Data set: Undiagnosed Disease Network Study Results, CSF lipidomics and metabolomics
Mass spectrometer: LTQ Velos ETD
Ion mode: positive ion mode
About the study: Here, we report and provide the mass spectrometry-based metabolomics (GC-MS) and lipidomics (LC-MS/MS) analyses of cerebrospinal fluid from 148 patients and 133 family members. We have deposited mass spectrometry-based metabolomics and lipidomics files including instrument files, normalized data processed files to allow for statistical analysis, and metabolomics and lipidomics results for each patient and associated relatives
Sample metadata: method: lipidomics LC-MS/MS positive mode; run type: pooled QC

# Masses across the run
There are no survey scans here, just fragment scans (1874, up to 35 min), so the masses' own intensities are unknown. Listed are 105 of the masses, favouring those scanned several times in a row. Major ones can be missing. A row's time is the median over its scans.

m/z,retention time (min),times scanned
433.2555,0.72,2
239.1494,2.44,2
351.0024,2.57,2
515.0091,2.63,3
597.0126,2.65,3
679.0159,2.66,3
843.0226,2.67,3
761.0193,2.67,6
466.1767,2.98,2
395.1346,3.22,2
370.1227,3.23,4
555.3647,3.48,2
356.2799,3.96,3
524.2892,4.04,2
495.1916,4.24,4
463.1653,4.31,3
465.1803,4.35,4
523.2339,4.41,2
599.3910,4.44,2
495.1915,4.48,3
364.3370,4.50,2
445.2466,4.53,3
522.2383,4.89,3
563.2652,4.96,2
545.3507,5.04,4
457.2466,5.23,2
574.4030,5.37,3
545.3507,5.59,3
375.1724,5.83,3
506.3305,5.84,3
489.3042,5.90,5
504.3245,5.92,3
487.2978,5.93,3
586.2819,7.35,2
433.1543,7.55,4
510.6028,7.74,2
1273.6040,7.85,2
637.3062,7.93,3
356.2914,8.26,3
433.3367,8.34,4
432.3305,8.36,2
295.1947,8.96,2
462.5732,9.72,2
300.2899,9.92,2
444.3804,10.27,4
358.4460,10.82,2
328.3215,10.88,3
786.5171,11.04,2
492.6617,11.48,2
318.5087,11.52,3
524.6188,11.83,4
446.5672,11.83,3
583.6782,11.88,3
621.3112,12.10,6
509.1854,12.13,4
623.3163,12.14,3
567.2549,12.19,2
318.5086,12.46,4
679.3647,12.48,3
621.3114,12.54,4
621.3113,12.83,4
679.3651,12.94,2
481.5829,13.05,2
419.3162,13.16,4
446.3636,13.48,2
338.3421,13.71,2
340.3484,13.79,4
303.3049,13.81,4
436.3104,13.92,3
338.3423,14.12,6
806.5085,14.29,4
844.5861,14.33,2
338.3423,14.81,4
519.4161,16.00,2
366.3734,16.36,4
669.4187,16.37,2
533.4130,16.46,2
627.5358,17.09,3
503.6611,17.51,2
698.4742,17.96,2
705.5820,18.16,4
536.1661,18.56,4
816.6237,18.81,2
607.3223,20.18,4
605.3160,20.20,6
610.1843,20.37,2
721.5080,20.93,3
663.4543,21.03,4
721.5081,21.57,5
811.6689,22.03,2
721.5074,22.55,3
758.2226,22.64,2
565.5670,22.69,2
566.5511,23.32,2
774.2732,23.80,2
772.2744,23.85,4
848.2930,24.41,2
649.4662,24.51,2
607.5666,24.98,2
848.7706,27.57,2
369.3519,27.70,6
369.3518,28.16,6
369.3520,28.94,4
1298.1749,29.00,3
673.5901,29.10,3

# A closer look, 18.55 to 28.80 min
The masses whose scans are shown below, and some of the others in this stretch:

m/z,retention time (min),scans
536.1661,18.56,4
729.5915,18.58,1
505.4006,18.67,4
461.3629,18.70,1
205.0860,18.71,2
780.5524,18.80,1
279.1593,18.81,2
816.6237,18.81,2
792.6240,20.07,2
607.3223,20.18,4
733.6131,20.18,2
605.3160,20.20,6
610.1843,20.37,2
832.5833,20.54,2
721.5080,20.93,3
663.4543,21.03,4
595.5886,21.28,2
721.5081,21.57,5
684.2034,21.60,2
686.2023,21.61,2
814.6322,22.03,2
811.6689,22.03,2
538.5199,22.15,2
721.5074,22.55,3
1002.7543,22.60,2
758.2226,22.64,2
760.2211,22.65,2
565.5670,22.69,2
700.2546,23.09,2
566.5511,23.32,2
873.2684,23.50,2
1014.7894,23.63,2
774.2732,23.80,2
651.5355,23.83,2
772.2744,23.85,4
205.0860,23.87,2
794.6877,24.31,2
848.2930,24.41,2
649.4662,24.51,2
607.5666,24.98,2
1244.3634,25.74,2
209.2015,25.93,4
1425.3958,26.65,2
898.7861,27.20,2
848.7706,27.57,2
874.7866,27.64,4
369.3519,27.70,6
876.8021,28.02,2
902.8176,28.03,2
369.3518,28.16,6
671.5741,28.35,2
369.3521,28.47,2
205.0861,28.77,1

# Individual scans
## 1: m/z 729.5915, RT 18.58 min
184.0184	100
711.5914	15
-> Ion formula probably C41H82N2O6P+.

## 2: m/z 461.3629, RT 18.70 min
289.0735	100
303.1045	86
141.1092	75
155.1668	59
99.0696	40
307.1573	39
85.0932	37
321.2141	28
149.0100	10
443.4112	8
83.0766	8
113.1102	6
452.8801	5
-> The ion is C29H49O4+. A better scan would help confirm this. Some main peaks are unassigned, so the spectrum may be mixed.

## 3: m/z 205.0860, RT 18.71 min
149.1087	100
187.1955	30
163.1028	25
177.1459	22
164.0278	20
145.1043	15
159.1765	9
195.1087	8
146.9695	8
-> Ion formula probably C12H13O3+. A better scan would help confirm this. Some main peaks are unassigned, so the spectrum may be mixed.

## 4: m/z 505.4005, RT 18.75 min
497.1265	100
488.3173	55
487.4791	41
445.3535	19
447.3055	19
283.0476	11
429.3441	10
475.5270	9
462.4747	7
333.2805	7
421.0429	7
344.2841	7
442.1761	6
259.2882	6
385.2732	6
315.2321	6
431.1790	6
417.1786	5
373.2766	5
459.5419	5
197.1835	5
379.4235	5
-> Ion formula probably C30H53N2O4+. A better scan would help confirm this. Some main peaks are unassigned, so the spectrum may be mixed.

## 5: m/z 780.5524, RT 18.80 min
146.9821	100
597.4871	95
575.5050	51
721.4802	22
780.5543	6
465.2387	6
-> Ion C42H80NNaO8P+, likely [M+Na]+ of C42H80NO8P; structure open. Class: Glycerophospholipids.
Peak formulas, by exact mass:
m/z 146.9821 C2H5NaO4P+
m/z 465.2387 C23H39NaO6P+
m/z 575.5050 C37H67O4+
m/z 721.4802 C39H71NaO8P+ loss of C3H9N
m/z 780.5543 C42H80NNaO8P+ precursor

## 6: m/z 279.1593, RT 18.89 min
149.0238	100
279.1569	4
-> Ion C16H23O4+, likely [M+H]+ of C16H22O4; structure open.
Candidates for C16H22O4 [M+H]+, with the chance of each:
31% Dibutyl phthalate, CCCCOC(=O)c1ccccc1C(=O)OCCCC
6% Octyl hydrogen phthalate, CCCCCCCCOC(=O)c1ccccc1C(=O)O
5% Diisobutyl phthalate, CC(C)COC(=O)c1ccccc1C(=O)OCC(C)C
58% none of these
Peak formulas, by exact mass:
m/z 149.0238 C8H5O3+
m/z 279.1569 C16H23O4+ precursor

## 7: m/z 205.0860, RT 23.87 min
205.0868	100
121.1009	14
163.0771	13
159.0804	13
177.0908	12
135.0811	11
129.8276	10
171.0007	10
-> The ion is C12H13O3+.
Peak formulas, by exact mass:
m/z 121.1009 C9H13+ loss of C3O3
m/z 135.0811 C9H11O+ loss of C3H2O2
m/z 159.0804 C11H11O+ loss of CH2O2
m/z 177.0908 C11H13O2+ loss of CO
m/z 205.0868 C12H13O3+ precursor

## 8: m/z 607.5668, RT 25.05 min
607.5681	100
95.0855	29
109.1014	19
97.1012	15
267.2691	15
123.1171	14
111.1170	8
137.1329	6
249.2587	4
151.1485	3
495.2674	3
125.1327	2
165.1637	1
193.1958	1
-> The ion is C39H75O4+. Class: Glycerolipids.
Peak formulas, by exact mass:
m/z 95.0855 C7H11+
m/z 97.1012 C7H13+
m/z 109.1014 C8H13+
m/z 111.1170 C8H15+
m/z 123.1171 C9H15+
m/z 125.1327 C9H17+
m/z 137.1329 C10H17+
m/z 151.1485 C11H19+
m/z 165.1637 C12H21+
m/z 193.1958 C14H25+
m/z 249.2587 C18H33+
m/z 267.2691 C18H35O+
m/z 607.5681 C39H75O4+ precursor

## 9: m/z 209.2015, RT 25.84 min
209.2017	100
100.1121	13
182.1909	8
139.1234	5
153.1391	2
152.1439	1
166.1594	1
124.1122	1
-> Ion C13H25N2+, likely [M+H]+ of C13H24N2; structure open.
Peak formulas, by exact mass:
m/z 100.1121 C6H14N+
m/z 124.1122 C8H14N+ loss of C5H11N
m/z 139.1234 C8H15N2+ loss of C5H10
m/z 152.1439 C10H18N+ loss of C3H7N
m/z 153.1391 C9H17N2+ loss of C4H8
m/z 166.1594 C11H20N+ loss of C2H5N
m/z 182.1909 C12H24N+ loss of HCN
m/z 209.2017 C13H25N2+ precursor

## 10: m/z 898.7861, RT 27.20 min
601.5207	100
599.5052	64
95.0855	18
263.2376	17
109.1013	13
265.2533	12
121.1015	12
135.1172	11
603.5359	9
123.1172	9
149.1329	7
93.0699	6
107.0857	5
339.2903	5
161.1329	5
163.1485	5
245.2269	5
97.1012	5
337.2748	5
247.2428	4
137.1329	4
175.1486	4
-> Level 3: TG 54:5 | C57H100O6 | [M+NH4]+.
Peak formulas, by exact mass:
m/z 93.0699 C7H9+
m/z 95.0855 C7H11+
m/z 97.1012 C7H13+
m/z 107.0857 C8H11+
m/z 109.1013 C8H13+
m/z 121.1015 C9H13+
m/z 123.1172 C9H15+
m/z 135.1172 C10H15+
m/z 137.1329 C10H17+
m/z 149.1329 C11H17+
m/z 161.1329 C12H17+
m/z 163.1485 C12H19+
m/z 175.1486 C13H19+
m/z 245.2269 C18H29+
m/z 247.2428 C18H31+
m/z 263.2376 C18H31O+
m/z 265.2533 C18H33O+
m/z 337.2748 C21H37O3+
m/z 339.2903 C21H39O3+
m/z 599.5052 C39H67O4+
m/z 601.5207 C39H69O4+
m/z 603.5359 C39H71O4+

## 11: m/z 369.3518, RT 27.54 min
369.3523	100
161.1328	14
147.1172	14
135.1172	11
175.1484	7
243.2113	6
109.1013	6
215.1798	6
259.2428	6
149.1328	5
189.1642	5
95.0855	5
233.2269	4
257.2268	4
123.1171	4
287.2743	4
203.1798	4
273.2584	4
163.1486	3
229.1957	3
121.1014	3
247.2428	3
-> The ion is C27H45+.
Peak formulas, by exact mass:
m/z 95.0855 C7H11+
m/z 109.1013 C8H13+
m/z 121.1014 C9H13+
m/z 123.1171 C9H15+
m/z 135.1172 C10H15+
m/z 147.1172 C11H15+
m/z 149.1328 C11H17+
m/z 161.1328 C12H17+
m/z 163.1486 C12H19+
m/z 175.1484 C13H19+
m/z 189.1642 C14H21+
m/z 203.1798 C15H23+
m/z 215.1798 C16H23+
m/z 229.1957 C17H25+
m/z 233.2269 C17H29+
m/z 243.2113 C18H27+
m/z 247.2428 C18H31+
m/z 257.2268 C19H29+
m/z 259.2428 C19H31+
m/z 273.2584 C20H33+ loss of C7H12
m/z 287.2743 C21H35+ loss of C6H10
m/z 369.3523 C27H45+ precursor

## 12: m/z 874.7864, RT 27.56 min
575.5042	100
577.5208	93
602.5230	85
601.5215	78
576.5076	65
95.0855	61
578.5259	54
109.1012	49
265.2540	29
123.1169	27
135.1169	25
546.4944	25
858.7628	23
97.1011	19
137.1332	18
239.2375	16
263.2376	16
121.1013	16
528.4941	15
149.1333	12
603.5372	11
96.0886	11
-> [M+NH4]+ of TG 52:3, C55H100O6 (rule-based lipid annotation). Only the total of carbons and double bonds is known.
Peak formulas, by exact mass:
m/z 95.0855 C7H11+
m/z 97.1011 C7H13+
m/z 109.1012 C8H13+
m/z 121.1013 C9H13+
m/z 123.1169 C9H15+
m/z 135.1169 C10H15+
m/z 137.1332 C10H17+
m/z 149.1333 C11H17+
m/z 239.2375 C16H31O+
m/z 263.2376 C18H31O+
m/z 265.2540 C18H33O+
m/z 575.5042 C37H67O4+
m/z 577.5208 C37H69O4+
m/z 601.5215 C39H69O4+
m/z 603.5372 C39H71O4+

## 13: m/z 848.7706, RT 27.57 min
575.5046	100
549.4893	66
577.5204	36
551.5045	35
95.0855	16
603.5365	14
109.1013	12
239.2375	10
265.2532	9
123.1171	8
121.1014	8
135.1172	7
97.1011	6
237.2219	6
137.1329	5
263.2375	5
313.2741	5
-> Lipid: TG 50:2 (C53H98O6, [M+NH4]+). Only the total of carbons and double bonds is known.
Peak formulas, by exact mass:
m/z 95.0855 C7H11+
m/z 97.1011 C7H13+
m/z 109.1013 C8H13+
m/z 121.1014 C9H13+
m/z 123.1171 C9H15+
m/z 135.1172 C10H15+
m/z 137.1329 C10H17+
m/z 237.2219 C16H29O+
m/z 239.2375 C16H31O+
m/z 263.2375 C18H31O+
m/z 265.2532 C18H33O+
m/z 313.2741 C19H37O3+
m/z 549.4893 C35H65O4+
m/z 551.5045 C35H67O4+
m/z 575.5046 C37H67O4+
m/z 577.5204 C37H69O4+
m/z 603.5365 C39H71O4+

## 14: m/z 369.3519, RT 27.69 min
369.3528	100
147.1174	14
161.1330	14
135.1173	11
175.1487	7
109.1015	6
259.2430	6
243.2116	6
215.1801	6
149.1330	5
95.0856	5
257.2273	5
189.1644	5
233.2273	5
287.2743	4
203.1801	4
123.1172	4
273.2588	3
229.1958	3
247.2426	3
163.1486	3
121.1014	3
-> The ion is C27H45+.
Peak formulas, by exact mass:
m/z 95.0856 C7H11+
m/z 109.1015 C8H13+
m/z 121.1014 C9H13+
m/z 123.1172 C9H15+
m/z 135.1173 C10H15+
m/z 147.1174 C11H15+
m/z 149.1330 C11H17+
m/z 161.1330 C12H17+
m/z 163.1486 C12H19+
m/z 175.1487 C13H19+
m/z 189.1644 C14H21+
m/z 203.1801 C15H23+
m/z 215.1801 C16H23+
m/z 229.1958 C17H25+
m/z 233.2273 C17H29+
m/z 243.2116 C18H27+
m/z 247.2426 C18H31+
m/z 257.2273 C19H29+
m/z 259.2430 C19H31+
m/z 273.2588 C20H33+ loss of C7H12
m/z 287.2743 C21H35+ loss of C6H10
m/z 369.3528 C27H45+ precursor

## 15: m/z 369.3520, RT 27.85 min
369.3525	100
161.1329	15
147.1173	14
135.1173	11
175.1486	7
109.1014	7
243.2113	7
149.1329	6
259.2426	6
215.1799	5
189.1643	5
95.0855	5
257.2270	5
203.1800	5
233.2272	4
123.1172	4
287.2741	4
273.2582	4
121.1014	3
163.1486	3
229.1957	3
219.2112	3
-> The ion is C27H45+.
Peak formulas, by exact mass:
m/z 95.0855 C7H11+
m/z 109.1014 C8H13+
m/z 121.1014 C9H13+
m/z 123.1172 C9H15+
m/z 135.1173 C10H15+
m/z 147.1173 C11H15+
m/z 149.1329 C11H17+
m/z 161.1329 C12H17+
m/z 163.1486 C12H19+
m/z 175.1486 C13H19+
m/z 189.1643 C14H21+
m/z 203.1800 C15H23+
m/z 215.1799 C16H23+
m/z 219.2112 C16H27+
m/z 229.1957 C17H25+
m/z 233.2272 C17H29+
m/z 243.2113 C18H27+
m/z 257.2270 C19H29+
m/z 259.2426 C19H31+
m/z 273.2582 C20H33+ loss of C7H12
m/z 287.2741 C21H35+ loss of C6H10
m/z 369.3525 C27H45+ precursor

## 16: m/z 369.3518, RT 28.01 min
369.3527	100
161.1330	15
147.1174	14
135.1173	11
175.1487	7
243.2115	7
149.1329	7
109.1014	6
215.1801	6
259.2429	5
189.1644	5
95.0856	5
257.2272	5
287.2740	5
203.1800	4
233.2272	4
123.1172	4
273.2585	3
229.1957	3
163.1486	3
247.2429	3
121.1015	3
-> The ion is C27H45+. Class: Steroids and steroid derivatives.
Peak formulas, by exact mass:
m/z 95.0856 C7H11+
m/z 109.1014 C8H13+
m/z 121.1015 C9H13+
m/z 123.1172 C9H15+
m/z 135.1173 C10H15+
m/z 147.1174 C11H15+
m/z 149.1329 C11H17+
m/z 161.1330 C12H17+
m/z 163.1486 C12H19+
m/z 175.1487 C13H19+
m/z 189.1644 C14H21+
m/z 203.1800 C15H23+
m/z 215.1801 C16H23+
m/z 229.1957 C17H25+
m/z 233.2272 C17H29+
m/z 243.2115 C18H27+
m/z 247.2429 C18H31+
m/z 257.2272 C19H29+
m/z 259.2429 C19H31+
m/z 273.2585 C20H33+ loss of C7H12
m/z 287.2740 C21H35+ loss of C6H10
m/z 369.3527 C27H45+ precursor

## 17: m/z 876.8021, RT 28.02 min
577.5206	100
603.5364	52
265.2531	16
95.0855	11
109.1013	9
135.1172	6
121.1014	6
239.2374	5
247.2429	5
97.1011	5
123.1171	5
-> triacylglycerol; TG 52:2; C55H102O6; [M+NH4]+.
Peak formulas, by exact mass:
m/z 95.0855 C7H11+
m/z 97.1011 C7H13+
m/z 109.1013 C8H13+
m/z 121.1014 C9H13+
m/z 123.1171 C9H15+
m/z 135.1172 C10H15+
m/z 239.2374 C16H31O+
m/z 247.2429 C18H31+
m/z 265.2531 C18H33O+
m/z 577.5206 C37H69O4+
m/z 603.5364 C39H71O4+

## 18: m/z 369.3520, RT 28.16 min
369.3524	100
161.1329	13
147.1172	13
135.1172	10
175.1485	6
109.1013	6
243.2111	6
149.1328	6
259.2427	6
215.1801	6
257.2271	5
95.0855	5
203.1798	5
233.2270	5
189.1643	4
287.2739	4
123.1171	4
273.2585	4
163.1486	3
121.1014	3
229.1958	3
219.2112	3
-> The ion is C27H45+.
Peak formulas, by exact mass:
m/z 95.0855 C7H11+
m/z 109.1013 C8H13+
m/z 121.1014 C9H13+
m/z 123.1171 C9H15+
m/z 135.1172 C10H15+
m/z 147.1172 C11H15+
m/z 149.1328 C11H17+
m/z 161.1329 C12H17+
m/z 163.1486 C12H19+
m/z 175.1485 C13H19+
m/z 189.1643 C14H21+
m/z 203.1798 C15H23+
m/z 215.1801 C16H23+
m/z 219.2112 C16H27+
m/z 229.1958 C17H25+
m/z 233.2270 C17H29+
m/z 243.2111 C18H27+
m/z 257.2271 C19H29+
m/z 259.2427 C19H31+
m/z 273.2585 C20H33+ loss of C7H12
m/z 287.2739 C21H35+ loss of C6H10
m/z 369.3524 C27H45+ precursor

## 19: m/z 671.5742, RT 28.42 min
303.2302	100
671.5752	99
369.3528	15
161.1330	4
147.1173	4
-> C45H76O2, [M+Na]+: CE 18:2 or an isomer (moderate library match).
Peak formulas, by exact mass:
m/z 161.1330 C12H17+
m/z 303.2302 C18H32NaO2+
m/z 369.3528 C27H45+
m/z 671.5752 C45H76NaO2+ precursor

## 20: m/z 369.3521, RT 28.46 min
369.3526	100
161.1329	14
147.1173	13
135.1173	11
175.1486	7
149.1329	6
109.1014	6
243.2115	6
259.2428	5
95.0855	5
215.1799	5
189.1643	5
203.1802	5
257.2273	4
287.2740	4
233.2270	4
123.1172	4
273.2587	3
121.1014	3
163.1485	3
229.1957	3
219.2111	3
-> The ion is C27H45+.
Peak formulas, by exact mass:
m/z 95.0855 C7H11+
m/z 109.1014 C8H13+
m/z 121.1014 C9H13+
m/z 123.1172 C9H15+
m/z 135.1173 C10H15+
m/z 147.1173 C11H15+
m/z 149.1329 C11H17+
m/z 161.1329 C12H17+
m/z 163.1485 C12H19+
m/z 175.1486 C13H19+
m/z 189.1643 C14H21+
m/z 203.1802 C15H23+
m/z 215.1799 C16H23+
m/z 219.2111 C16H27+
m/z 229.1957 C17H25+
m/z 233.2270 C17H29+
m/z 243.2115 C18H27+
m/z 257.2273 C19H29+
m/z 259.2428 C19H31+
m/z 273.2587 C20H33+ loss of C7H12
m/z 287.2740 C21H35+ loss of C6H10
m/z 369.3526 C27H45+ precursor

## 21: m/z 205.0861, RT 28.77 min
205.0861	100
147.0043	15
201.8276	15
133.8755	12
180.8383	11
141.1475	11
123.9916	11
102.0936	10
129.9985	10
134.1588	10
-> Ion formula probably C12H13O3+. A better scan would help confirm this.

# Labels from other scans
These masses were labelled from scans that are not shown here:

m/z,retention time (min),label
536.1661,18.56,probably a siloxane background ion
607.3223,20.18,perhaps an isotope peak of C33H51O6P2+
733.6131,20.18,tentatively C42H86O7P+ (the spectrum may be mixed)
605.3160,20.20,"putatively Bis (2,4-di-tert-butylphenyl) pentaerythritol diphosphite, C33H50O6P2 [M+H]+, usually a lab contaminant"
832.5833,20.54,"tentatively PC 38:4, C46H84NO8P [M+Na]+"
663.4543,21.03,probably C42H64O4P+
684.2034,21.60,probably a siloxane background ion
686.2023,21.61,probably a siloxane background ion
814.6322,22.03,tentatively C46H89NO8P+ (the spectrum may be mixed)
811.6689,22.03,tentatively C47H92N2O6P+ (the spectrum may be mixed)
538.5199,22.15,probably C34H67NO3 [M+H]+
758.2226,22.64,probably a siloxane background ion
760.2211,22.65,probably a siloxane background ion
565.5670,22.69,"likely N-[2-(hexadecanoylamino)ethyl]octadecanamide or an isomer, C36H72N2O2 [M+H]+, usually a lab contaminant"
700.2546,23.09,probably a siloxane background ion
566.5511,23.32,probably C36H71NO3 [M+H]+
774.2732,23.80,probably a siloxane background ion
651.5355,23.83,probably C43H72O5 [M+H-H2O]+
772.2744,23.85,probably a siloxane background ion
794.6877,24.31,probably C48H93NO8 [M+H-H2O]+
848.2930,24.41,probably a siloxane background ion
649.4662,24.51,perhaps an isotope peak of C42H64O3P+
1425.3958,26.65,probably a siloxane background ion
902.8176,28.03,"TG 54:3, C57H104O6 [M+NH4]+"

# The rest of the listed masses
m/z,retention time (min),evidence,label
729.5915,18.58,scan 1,tentatively C41H82N2O6P+
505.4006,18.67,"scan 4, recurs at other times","tentatively C30H53N2O4+ (the spectrum may be mixed) (perhaps background, or a peak's tail)"
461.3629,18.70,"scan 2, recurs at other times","probably C29H49O4+ (the spectrum may be mixed) (perhaps background, or a peak's tail)"
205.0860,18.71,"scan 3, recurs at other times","tentatively C12H13O3+ (the spectrum may be mixed) (perhaps background, or a peak's tail)"
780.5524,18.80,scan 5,probably C42H80NO8P [M+Na]+
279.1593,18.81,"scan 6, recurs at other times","probably C16H22O4 [M+H]+ (perhaps background, or a peak's tail)"
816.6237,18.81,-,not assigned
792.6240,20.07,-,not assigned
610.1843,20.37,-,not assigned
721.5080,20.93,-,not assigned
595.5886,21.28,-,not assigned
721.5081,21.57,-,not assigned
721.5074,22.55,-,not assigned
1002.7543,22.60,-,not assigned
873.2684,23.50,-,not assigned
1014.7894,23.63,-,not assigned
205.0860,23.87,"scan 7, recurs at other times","C12H13O3+ (perhaps background, or a peak's tail)"
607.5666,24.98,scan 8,C39H75O4+
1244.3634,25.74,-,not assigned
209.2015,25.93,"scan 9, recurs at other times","probably C13H24N2 [M+H]+ (perhaps background, or a peak's tail)"
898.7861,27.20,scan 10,"TG 54:5, C57H100O6 [M+NH4]+"
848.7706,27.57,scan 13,"TG 50:2, C53H98O6 [M+NH4]+"
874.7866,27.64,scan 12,"TG 52:3, C55H100O6 [M+NH4]+"
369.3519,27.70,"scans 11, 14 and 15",C27H45+
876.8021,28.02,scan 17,"TG 52:2, C55H102O6 [M+NH4]+"
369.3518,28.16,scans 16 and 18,C27H45+
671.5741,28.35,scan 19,"tentatively CE 18:2 or an isomer, C45H76O2 [M+Na]+"
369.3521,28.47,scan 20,C27H45+
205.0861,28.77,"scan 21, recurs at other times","tentatively C12H13O3+ (perhaps background, or a peak's tail)"